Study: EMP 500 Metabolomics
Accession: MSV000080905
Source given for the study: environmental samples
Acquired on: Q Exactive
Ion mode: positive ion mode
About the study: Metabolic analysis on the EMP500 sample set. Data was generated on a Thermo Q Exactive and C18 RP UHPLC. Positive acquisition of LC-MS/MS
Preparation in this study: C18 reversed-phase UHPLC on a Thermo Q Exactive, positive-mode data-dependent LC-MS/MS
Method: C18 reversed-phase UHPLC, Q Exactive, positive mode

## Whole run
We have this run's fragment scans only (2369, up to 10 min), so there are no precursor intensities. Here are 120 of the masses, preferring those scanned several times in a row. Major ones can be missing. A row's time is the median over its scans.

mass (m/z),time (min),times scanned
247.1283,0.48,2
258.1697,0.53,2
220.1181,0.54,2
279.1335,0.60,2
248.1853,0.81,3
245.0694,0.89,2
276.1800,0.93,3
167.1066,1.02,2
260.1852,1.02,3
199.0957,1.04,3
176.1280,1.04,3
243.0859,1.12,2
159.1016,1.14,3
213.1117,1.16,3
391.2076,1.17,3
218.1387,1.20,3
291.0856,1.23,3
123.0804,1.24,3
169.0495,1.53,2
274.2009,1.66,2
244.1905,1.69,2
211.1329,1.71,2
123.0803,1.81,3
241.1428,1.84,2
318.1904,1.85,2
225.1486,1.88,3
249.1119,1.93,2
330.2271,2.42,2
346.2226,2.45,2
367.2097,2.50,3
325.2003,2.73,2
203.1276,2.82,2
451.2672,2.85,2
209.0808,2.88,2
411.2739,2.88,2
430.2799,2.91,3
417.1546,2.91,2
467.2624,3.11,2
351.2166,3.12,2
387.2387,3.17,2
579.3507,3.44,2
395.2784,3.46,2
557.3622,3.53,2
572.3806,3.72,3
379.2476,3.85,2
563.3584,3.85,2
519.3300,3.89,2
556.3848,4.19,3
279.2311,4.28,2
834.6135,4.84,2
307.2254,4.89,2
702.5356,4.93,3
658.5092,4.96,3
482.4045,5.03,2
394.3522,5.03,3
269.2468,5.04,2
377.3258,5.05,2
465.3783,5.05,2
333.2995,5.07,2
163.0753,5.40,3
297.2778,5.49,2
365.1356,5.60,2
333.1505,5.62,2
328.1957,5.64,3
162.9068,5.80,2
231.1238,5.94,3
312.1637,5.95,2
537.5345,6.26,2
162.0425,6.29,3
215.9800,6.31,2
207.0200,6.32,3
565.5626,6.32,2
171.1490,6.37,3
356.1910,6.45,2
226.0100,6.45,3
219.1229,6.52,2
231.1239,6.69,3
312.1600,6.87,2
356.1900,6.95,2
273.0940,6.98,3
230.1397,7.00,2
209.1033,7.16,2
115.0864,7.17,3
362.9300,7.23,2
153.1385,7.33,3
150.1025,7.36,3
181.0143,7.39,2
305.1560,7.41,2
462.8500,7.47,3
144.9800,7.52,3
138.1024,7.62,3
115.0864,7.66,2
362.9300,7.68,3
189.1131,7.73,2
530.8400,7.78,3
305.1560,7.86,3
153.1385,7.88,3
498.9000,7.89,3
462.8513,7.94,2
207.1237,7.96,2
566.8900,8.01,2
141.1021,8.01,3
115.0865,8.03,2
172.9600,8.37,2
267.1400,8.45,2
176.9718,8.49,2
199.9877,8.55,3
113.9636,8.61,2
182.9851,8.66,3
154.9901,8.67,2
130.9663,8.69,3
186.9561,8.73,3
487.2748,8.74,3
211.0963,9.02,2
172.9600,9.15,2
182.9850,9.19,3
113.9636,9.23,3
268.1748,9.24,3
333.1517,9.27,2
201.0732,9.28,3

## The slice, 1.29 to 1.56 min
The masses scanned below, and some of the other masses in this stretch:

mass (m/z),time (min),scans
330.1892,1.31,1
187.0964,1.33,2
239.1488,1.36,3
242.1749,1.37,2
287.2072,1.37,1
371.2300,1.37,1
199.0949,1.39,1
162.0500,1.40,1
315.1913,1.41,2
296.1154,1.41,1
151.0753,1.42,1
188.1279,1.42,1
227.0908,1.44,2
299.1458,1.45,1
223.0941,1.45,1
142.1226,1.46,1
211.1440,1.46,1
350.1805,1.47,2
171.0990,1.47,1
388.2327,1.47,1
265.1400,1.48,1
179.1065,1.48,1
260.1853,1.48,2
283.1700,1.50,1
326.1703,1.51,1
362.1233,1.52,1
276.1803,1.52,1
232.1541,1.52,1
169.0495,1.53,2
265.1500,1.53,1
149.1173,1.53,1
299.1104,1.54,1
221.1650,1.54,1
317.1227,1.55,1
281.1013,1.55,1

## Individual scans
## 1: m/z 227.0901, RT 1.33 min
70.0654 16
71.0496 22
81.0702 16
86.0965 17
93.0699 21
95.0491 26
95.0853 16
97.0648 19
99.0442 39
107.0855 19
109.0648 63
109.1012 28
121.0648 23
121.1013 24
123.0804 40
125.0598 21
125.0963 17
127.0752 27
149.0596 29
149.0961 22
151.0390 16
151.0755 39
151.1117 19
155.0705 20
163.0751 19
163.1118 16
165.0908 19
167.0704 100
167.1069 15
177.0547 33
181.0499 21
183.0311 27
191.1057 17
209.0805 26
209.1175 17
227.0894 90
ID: Losses from the precursor: H2O to 209.0805, CH2O2 + H2O to 163.0751, C5H8O4 to 95.0491. Small ions: 155.0705 C8H11O3+, 151.1117 C10H15O+, 149.0961 C10H13O+, 125.0963 C8H13O+, 125.0598 C7H9O2+, 123.0804 C8H11O+, 121.1013 C9H13+, 121.0648 C8H9O+, 109.1012 C8H13+, 109.0648 C7H9O+, 107.0855 C8H11+, 99.0442 C5H7O2+, 97.0648 C6H9O+, 95.0853 C7H11+, 95.0491 C6H7O+, 93.0699 C7H9+, 81.0702 C6H9+, 71.0496 C4H7O+, 70.0654 C4H8N+. Commonly read as 70.0654 (proline immonium), though other structures fit. No formula scored well. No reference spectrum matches.

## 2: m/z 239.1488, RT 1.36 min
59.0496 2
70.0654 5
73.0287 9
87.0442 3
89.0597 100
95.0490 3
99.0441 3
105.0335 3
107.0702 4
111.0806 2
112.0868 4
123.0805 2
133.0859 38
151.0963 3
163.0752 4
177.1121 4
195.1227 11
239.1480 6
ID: Likely pentaethylene glycol, OCCOCCOCCOCCOCCO (C10H22O6, [M+H]+). Confidence 0.84. Likely class: Organooxygen compounds.
Ranked candidates for C10H22O6 [M+H]+: pentaethylene glycol, OCCOCCOCCOCCOCCO, p=0.84; something else, p=0.16
Assigned peaks: 73.0287 C3H5O2+; 89.0597 C4H9O2+; 133.0859 C6H13O3+; 195.1227 C8H19O5+ (loss of C2H4O); 239.1480 precursor

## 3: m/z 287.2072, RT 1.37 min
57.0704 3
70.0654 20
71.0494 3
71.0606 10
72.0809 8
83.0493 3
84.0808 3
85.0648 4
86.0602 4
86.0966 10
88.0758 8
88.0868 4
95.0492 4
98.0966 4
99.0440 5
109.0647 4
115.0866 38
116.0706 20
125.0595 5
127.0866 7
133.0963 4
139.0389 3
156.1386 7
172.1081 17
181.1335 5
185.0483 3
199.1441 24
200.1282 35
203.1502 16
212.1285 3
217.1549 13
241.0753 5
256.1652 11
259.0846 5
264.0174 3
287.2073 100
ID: C13H27N4O3+; most likely C13H26N4O3 as [M+H]+. No structure assigned. Confidence 0.82. Likely class: Carboxylic acids and derivatives.
Assigned peaks: 57.0704 C4H9+; 70.0654 C4H8N+; 71.0494 C4H7O+; 71.0606 C3H7N2+; 72.0809 C4H10N+; 83.0493 C5H7O+; 84.0808 C5H10N+; 85.0648 C5H9O+; 86.0602 C4H8NO+; 86.0966 C5H12N+; 88.0758 C4H10NO+; 88.0868 C3H10N3+; 95.0492 C6H7O+; 98.0966 C6H12N+; 99.0440 C5H7O2+; 109.0647 C7H9O+; 115.0866 C5H11N2O+; 116.0706 C5H10NO2+; 125.0595 C7H9O2+; 127.0866 C6H11N2O+; 133.0963 C5H13N2O2+; 139.0389 C7H7O3+; 156.1386 C9H18NO+; 172.1081 C7H14N3O2+; 181.1335 C10H17N2O+; 199.1441 C10H19N2O2+ (loss of C3H8N2O); 200.1282 C10H18NO3+ (loss of C3H9N3); 203.1502 C8H19N4O2+ (loss of C5H8O); 212.1285 C11H18NO3+ (loss of C2H9N3); 217.1549 C10H21N2O3+ (loss of C3H6N2); 256.1652 C12H22N3O3+ (loss of CH5N); 287.2073 precursor

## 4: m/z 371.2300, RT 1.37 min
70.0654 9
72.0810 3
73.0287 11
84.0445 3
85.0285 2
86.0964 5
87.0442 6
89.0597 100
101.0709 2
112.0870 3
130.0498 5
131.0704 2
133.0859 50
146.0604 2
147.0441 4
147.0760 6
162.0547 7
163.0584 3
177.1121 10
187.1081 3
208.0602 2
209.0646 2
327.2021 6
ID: Tentative composition C17H31N4O5+. This scan alone may not settle the call. Confidence 0.76.
Assigned peaks: 70.0654 C4H8N+; 73.0287 C3H5O2+; 86.0964 C5H12N+; 87.0442 C4H7O2+; 130.0498 C5H8NO3+; 147.0760 C5H11N2O3+; 162.0547 C9H8NO2+; 327.2021 C15H27N4O4+ (loss of C2H4O)

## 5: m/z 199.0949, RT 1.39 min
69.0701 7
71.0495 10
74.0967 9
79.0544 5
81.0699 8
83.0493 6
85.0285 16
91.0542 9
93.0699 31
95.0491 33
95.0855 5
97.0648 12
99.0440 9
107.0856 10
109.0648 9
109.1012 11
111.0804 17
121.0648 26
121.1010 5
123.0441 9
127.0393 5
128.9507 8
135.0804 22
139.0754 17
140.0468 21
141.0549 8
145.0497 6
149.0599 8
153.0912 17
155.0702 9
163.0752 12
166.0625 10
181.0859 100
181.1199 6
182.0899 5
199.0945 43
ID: C10H15O4+; most likely C10H14O4 as [M+H]+. No structure assigned. Confidence 0.87.
Assigned peaks: 69.0701 C5H9+; 71.0495 C4H7O+; 79.0544 C6H7+; 81.0699 C6H9+; 83.0493 C5H7O+; 85.0285 C4H5O2+; 91.0542 C7H7+; 93.0699 C7H9+; 95.0491 C6H7O+; 95.0855 C7H11+; 97.0648 C6H9O+; 99.0440 C5H7O2+; 107.0856 C8H11+ (loss of C2H4O4); 109.0648 C7H9O+ (loss of C3H6O3); 109.1012 C8H13+ (loss of C2H2O4); 111.0804 C7H11O+ (loss of C3H4O3); 121.0648 C8H9O+ (loss of C2H6O3); 121.1010 C9H13+ (loss of CH2O4); 123.0441 C7H7O2+ (loss of C3H8O2); 127.0393 C6H7O3+ (loss of C4H8O); 135.0804 C9H11O+ (loss of CH2O2 + H2O); 139.0754 C8H11O2+ (loss of C2H4O2); 140.0468 C7H8O3+•; 141.0549 C7H9O3+ (loss of C3H6O); 145.0497 C6H9O4+ (loss of C4H6); 149.0599 C9H9O2+; 153.0912 C9H13O2+ (loss of CH2O2); 155.0702 C8H11O3+ (loss of C2H4O); 163.0752 C10H11O2+ (loss of 2 H2O); 166.0625 C9H10O3+•; 181.0859 C10H13O3+ (loss of H2O); 199.0945 precursor

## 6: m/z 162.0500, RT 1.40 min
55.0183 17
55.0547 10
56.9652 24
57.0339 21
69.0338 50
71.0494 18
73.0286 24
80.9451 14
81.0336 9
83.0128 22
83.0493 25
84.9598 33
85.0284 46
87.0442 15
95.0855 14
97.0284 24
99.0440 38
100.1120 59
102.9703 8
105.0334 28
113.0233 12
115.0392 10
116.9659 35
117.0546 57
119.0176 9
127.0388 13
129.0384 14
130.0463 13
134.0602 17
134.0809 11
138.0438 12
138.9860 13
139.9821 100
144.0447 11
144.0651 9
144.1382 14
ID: No formula scored well. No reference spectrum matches.

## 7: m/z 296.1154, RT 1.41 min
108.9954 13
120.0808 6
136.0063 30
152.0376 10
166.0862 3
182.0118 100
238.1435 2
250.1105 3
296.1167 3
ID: C11H22NO6S+; most likely C11H21NO6S as [M+H]+. No structure assigned. Confidence 0.88. Likely class: Carboxylic acids and derivatives.
Ranked candidates for C11H21NO6S [M+H]+: CCCCCC(=O)CC(NCCS(=O)(=O)O)C(=O)O (in silico), p=0.19; something else, p=0.81
Assigned peaks: 108.9954 C2H5O3S+; 120.0808 C8H10N+; 136.0063 C3H6NO3S+; 152.0376 C4H10NO3S+; 182.0118 C4H8NO5S+; 296.1167 precursor

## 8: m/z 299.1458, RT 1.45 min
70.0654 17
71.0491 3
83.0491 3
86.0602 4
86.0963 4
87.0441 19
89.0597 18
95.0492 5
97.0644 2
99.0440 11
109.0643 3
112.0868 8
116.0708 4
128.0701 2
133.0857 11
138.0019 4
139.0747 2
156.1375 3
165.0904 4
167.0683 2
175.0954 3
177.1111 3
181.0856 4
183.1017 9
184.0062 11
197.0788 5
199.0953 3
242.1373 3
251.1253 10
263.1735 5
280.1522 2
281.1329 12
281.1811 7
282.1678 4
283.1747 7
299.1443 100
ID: Candidate ion formulas, none certain: C11H19N6O4+, score 0.84. The first would be C11H18N6O4 as [M+H]+. Under C11H19N6O4+: assigned ions: 251.1253 C10H15N6O2+, 197.0788 C6H9N6O2+, 133.0857 C6H13O3+, 128.0701 C6H10NO2+, 116.0708 C5H10NO2+, 112.0868 C5H10N3+, 109.0643 C7H9O+, 99.0440 C5H7O2+, 97.0644 C6H9O+, 95.0492 C6H7O+, 89.0597 C4H9O2+, 87.0441 C4H7O2+, 86.0963 C5H12N+, 86.0602 C4H8NO+, 83.0491 C5H7O+, 71.0491 C4H7O+, 70.0654 C4H8N+. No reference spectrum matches.

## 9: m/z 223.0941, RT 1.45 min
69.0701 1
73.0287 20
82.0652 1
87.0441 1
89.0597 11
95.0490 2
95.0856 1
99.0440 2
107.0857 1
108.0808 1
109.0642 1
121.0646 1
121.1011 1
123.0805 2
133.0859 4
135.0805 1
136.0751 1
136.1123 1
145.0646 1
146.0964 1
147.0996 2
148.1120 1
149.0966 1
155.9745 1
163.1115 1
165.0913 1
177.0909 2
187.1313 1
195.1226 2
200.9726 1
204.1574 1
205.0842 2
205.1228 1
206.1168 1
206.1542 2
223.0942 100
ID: C10H16NaO4+; most likely C10H16O4 as [M+Na]+. No structure assigned. Another ion of the same compound would help confirm this. Confidence 0.81.
Assigned peaks: 69.0701 C5H9+; 73.0287 C3H5O2+; 87.0441 C4H7O2+; 89.0597 C4H9O2+; 95.0490 C6H7O+; 99.0440 C5H7O2+; 107.0857 C8H11+; 109.0642 C7H9O+; 121.0646 C8H9O+; 121.1011 C9H13+; 123.0805 C8H11O+; 133.0859 C6H13O3+ (loss of C4H3NaO); 135.0805 C9H11O+; 149.0966 C10H13O+; 165.0913 C10H13O2+; 205.0842 C10H14NaO3+ (loss of H2O); 223.0942 precursor

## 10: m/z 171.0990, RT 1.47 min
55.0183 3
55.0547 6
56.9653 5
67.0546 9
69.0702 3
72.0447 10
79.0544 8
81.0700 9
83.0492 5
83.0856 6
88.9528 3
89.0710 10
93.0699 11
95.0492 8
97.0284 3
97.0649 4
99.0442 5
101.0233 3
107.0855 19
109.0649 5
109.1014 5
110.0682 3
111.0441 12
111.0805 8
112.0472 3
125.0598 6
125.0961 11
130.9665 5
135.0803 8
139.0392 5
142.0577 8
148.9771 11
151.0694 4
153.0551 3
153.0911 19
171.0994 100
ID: Ion formula C7H16NaO3+; adduct and structure open. Another ion of the same compound would help confirm this.

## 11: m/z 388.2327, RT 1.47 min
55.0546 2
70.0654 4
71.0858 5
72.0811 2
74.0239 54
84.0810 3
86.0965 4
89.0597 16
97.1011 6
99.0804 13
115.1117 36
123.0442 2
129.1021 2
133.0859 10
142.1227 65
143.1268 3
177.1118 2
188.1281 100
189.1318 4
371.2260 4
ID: Tentative composition C19H34NO7+. Confidence 0.81.
Ranked candidates for C19H33NO7 [M+H]+: CC1OC(=O)C(N(C(=O)OC(C)(C)C)C(=O)OC(C)(C)C)CCCCC1O, p=0.13; CC1CC(O)CCCC(N(C(=O)OC(C)(C)C)C(=O)OC(C)(C)C)C(=O)O1, p=0.08; something else, p=0.79
Assigned peaks: 71.0858 C5H11+; 74.0239 C2H4NO2+; 86.0965 C5H12N+; 89.0597 C4H9O2+; 97.1011 C7H13+; 99.0804 C6H11O+; 115.1117 C7H15O+; 133.0859 C6H13O3+; 142.1227 C8H16NO+; 188.1281 C9H18NO3+

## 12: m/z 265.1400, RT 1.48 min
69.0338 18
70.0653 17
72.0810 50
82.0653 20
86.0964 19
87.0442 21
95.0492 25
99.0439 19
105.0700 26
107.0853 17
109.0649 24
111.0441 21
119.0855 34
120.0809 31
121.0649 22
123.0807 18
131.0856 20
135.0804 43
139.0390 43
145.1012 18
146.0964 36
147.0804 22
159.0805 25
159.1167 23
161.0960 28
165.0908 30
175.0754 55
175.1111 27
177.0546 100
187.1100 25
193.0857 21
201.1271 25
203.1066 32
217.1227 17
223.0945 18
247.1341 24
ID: Losses from the precursor: C3H6 to 223.0945. Small ions: 123.0807 C8H11O+, 111.0441 C6H7O2+, 109.0649 C7H9O+, 107.0853 C8H11+, 95.0492 C6H7O+, 87.0442 C4H7O2+, 86.0964 C5H12N+, 82.0653 C5H8N+, 72.0810 C4H10N+, 70.0653 C4H8N+, 69.0338 C4H5O+. Commonly read as 86.0964 (leucine or isoleucine immonium), 70.0653 (proline immonium), though other structures fit. No formula scored well. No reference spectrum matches.

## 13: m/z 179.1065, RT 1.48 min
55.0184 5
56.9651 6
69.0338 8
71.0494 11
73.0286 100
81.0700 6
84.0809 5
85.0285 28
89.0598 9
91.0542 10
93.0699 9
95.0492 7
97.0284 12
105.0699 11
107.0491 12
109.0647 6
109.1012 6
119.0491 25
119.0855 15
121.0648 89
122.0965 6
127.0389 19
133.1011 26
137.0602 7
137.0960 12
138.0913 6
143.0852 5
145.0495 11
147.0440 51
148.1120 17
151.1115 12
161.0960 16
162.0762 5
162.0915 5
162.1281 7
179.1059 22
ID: Losses from the precursor: H2O to 161.0960, CO to 151.1115, CH2O2 to 133.1011, C2H4O2 to 119.0855. Small ions: 138.0913 C8H12NO+, 137.0602 C8H9O2+, 133.1011 C10H13+, 122.0965 C8H12N+, 121.0648 C8H9O+, 119.0855 C9H11+, 109.1012 C8H13+, 107.0491 C7H7O+, 105.0699 C8H9+, 97.0284 C5H5O2+, 95.0492 C6H7O+, 93.0699 C7H9+, 91.0542 C7H7+, 85.0285 C4H5O2+, 84.0809 C5H10N+, 81.0700 C6H9+, 73.0286 C3H5O2+, 71.0494 C4H7O+, 69.0338 C4H5O+, 55.0184 C3H3O+. No formula scored well. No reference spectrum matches.

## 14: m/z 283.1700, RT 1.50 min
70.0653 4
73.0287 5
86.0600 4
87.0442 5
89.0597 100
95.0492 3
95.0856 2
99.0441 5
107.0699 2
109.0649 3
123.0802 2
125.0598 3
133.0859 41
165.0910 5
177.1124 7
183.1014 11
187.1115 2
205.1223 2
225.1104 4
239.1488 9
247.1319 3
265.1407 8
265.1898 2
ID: Small ions: 133.0859 C6H13O3+, 89.0597 C4H9O2+, 87.0442 C4H7O2+, 73.0287 C3H5O2+. Commonly read as 133.0859 (polyethylene glycol unit), 89.0597 (polyethylene glycol unit), though other structures fit. No formula scored well. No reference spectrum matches.

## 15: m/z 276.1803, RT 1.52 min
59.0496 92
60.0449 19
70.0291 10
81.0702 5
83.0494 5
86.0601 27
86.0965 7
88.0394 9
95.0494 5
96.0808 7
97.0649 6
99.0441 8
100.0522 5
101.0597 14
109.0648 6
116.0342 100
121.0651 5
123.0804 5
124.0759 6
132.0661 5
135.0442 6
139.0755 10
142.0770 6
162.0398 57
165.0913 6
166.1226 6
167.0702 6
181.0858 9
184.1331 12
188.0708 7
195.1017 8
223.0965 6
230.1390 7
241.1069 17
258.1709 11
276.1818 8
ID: Ion formula C13H26NO5+; adduct and structure open. Confidence 0.94.
Assigned peaks: 59.0496 C3H7O+; 60.0449 C2H6NO+; 70.0291 C3H4NO+; 81.0702 C6H9+; 83.0494 C5H7O+; 86.0601 C4H8NO+; 86.0965 C5H12N+; 88.0394 C3H6NO2+; 95.0494 C6H7O+; 96.0808 C6H10N+; 97.0649 C6H9O+; 99.0441 C5H7O2+; 101.0597 C5H9O2+; 109.0648 C7H9O+; 116.0342 C4H6NO3+; 121.0651 C8H9O+; 123.0804 C8H11O+; 124.0759 C7H10NO+; 132.0661 C5H10NO3+; 135.0442 C8H7O2+; 139.0755 C8H11O2+; 162.0398 C5H8NO5+; 165.0913 C10H13O2+; 166.1226 C10H16NO+; 181.0858 C10H13O3+; 184.1331 C10H18NO2+ (loss of C3H8O3); 195.1017 C11H15O3+; 230.1390 C11H20NO4+ (loss of C2H6O); 258.1709 C13H24NO4+ (loss of H2O); 276.1818 precursor

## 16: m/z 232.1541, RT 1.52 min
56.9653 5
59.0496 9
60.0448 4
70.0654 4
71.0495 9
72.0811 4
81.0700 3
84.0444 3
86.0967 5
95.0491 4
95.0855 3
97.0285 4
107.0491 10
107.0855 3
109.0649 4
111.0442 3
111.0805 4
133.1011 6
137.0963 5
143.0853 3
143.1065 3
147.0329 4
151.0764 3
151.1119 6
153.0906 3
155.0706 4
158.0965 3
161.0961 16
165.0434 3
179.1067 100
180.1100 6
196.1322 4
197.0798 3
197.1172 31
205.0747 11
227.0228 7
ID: C11H22NO4+; most likely C11H18O4 as [M+NH4]+. No structure assigned. Confidence 0.96.
Assigned peaks: 59.0496 C3H7O+; 71.0495 C4H7O+; 97.0285 C5H5O2+; 107.0491 C7H7O+; 109.0649 C7H9O+; 133.1011 C10H13+; 137.0963 C9H13O+; 151.1119 C10H15O+; 155.0706 C8H11O3+; 161.0961 C11H13O+; 179.1067 C11H15O2+ (loss of 2 H2O + NH3); 196.1322 C11H18NO2+ (loss of 2 H2O); 197.1172 C11H17O3+ (loss of H2O + NH3)

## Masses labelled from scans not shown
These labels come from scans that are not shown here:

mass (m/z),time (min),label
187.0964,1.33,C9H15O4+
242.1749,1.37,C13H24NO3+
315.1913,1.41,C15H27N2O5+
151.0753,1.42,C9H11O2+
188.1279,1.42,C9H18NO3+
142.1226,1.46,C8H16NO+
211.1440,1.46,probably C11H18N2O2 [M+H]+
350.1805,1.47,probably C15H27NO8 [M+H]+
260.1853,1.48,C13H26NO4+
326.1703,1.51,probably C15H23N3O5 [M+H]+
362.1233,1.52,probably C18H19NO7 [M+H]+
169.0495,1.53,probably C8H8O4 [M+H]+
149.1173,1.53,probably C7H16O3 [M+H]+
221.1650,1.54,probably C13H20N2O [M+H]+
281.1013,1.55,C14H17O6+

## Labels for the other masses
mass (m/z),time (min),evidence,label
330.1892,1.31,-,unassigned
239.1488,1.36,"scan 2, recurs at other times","likely pentaethylene glycol, C10H22O6 [M+H]+, usually a lab contaminant (perhaps background, or a peak's tail)"
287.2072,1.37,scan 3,probably C13H26N4O3 [M+H]+
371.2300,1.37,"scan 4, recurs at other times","tentatively C17H31N4O5+ (perhaps background, or a peak's tail)"
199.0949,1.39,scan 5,probably C10H14O4 [M+H]+
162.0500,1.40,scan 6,unassigned
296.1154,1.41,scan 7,probably C11H21NO6S [M+H]+
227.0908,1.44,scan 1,unassigned
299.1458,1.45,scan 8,unassigned
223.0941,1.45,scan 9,probably C10H16O4 [M+Na]+
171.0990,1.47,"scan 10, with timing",probably [M+Na]+ of the molecule that gives 149.1173 (C7H16O3)
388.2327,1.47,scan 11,tentatively C19H34NO7+
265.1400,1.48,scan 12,unassigned
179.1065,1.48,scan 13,unassigned
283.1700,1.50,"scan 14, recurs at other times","unassigned (perhaps background, or a peak's tail)"
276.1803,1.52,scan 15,C13H26NO5+
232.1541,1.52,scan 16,probably C11H18O4 [M+NH4]+
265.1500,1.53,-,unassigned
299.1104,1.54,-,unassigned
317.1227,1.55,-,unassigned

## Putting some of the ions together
- At 1.53 min, 2 masses probably come from one molecule, C7H16O3: 149.1173 [M+H]+ and 171.0990 [M+Na]+.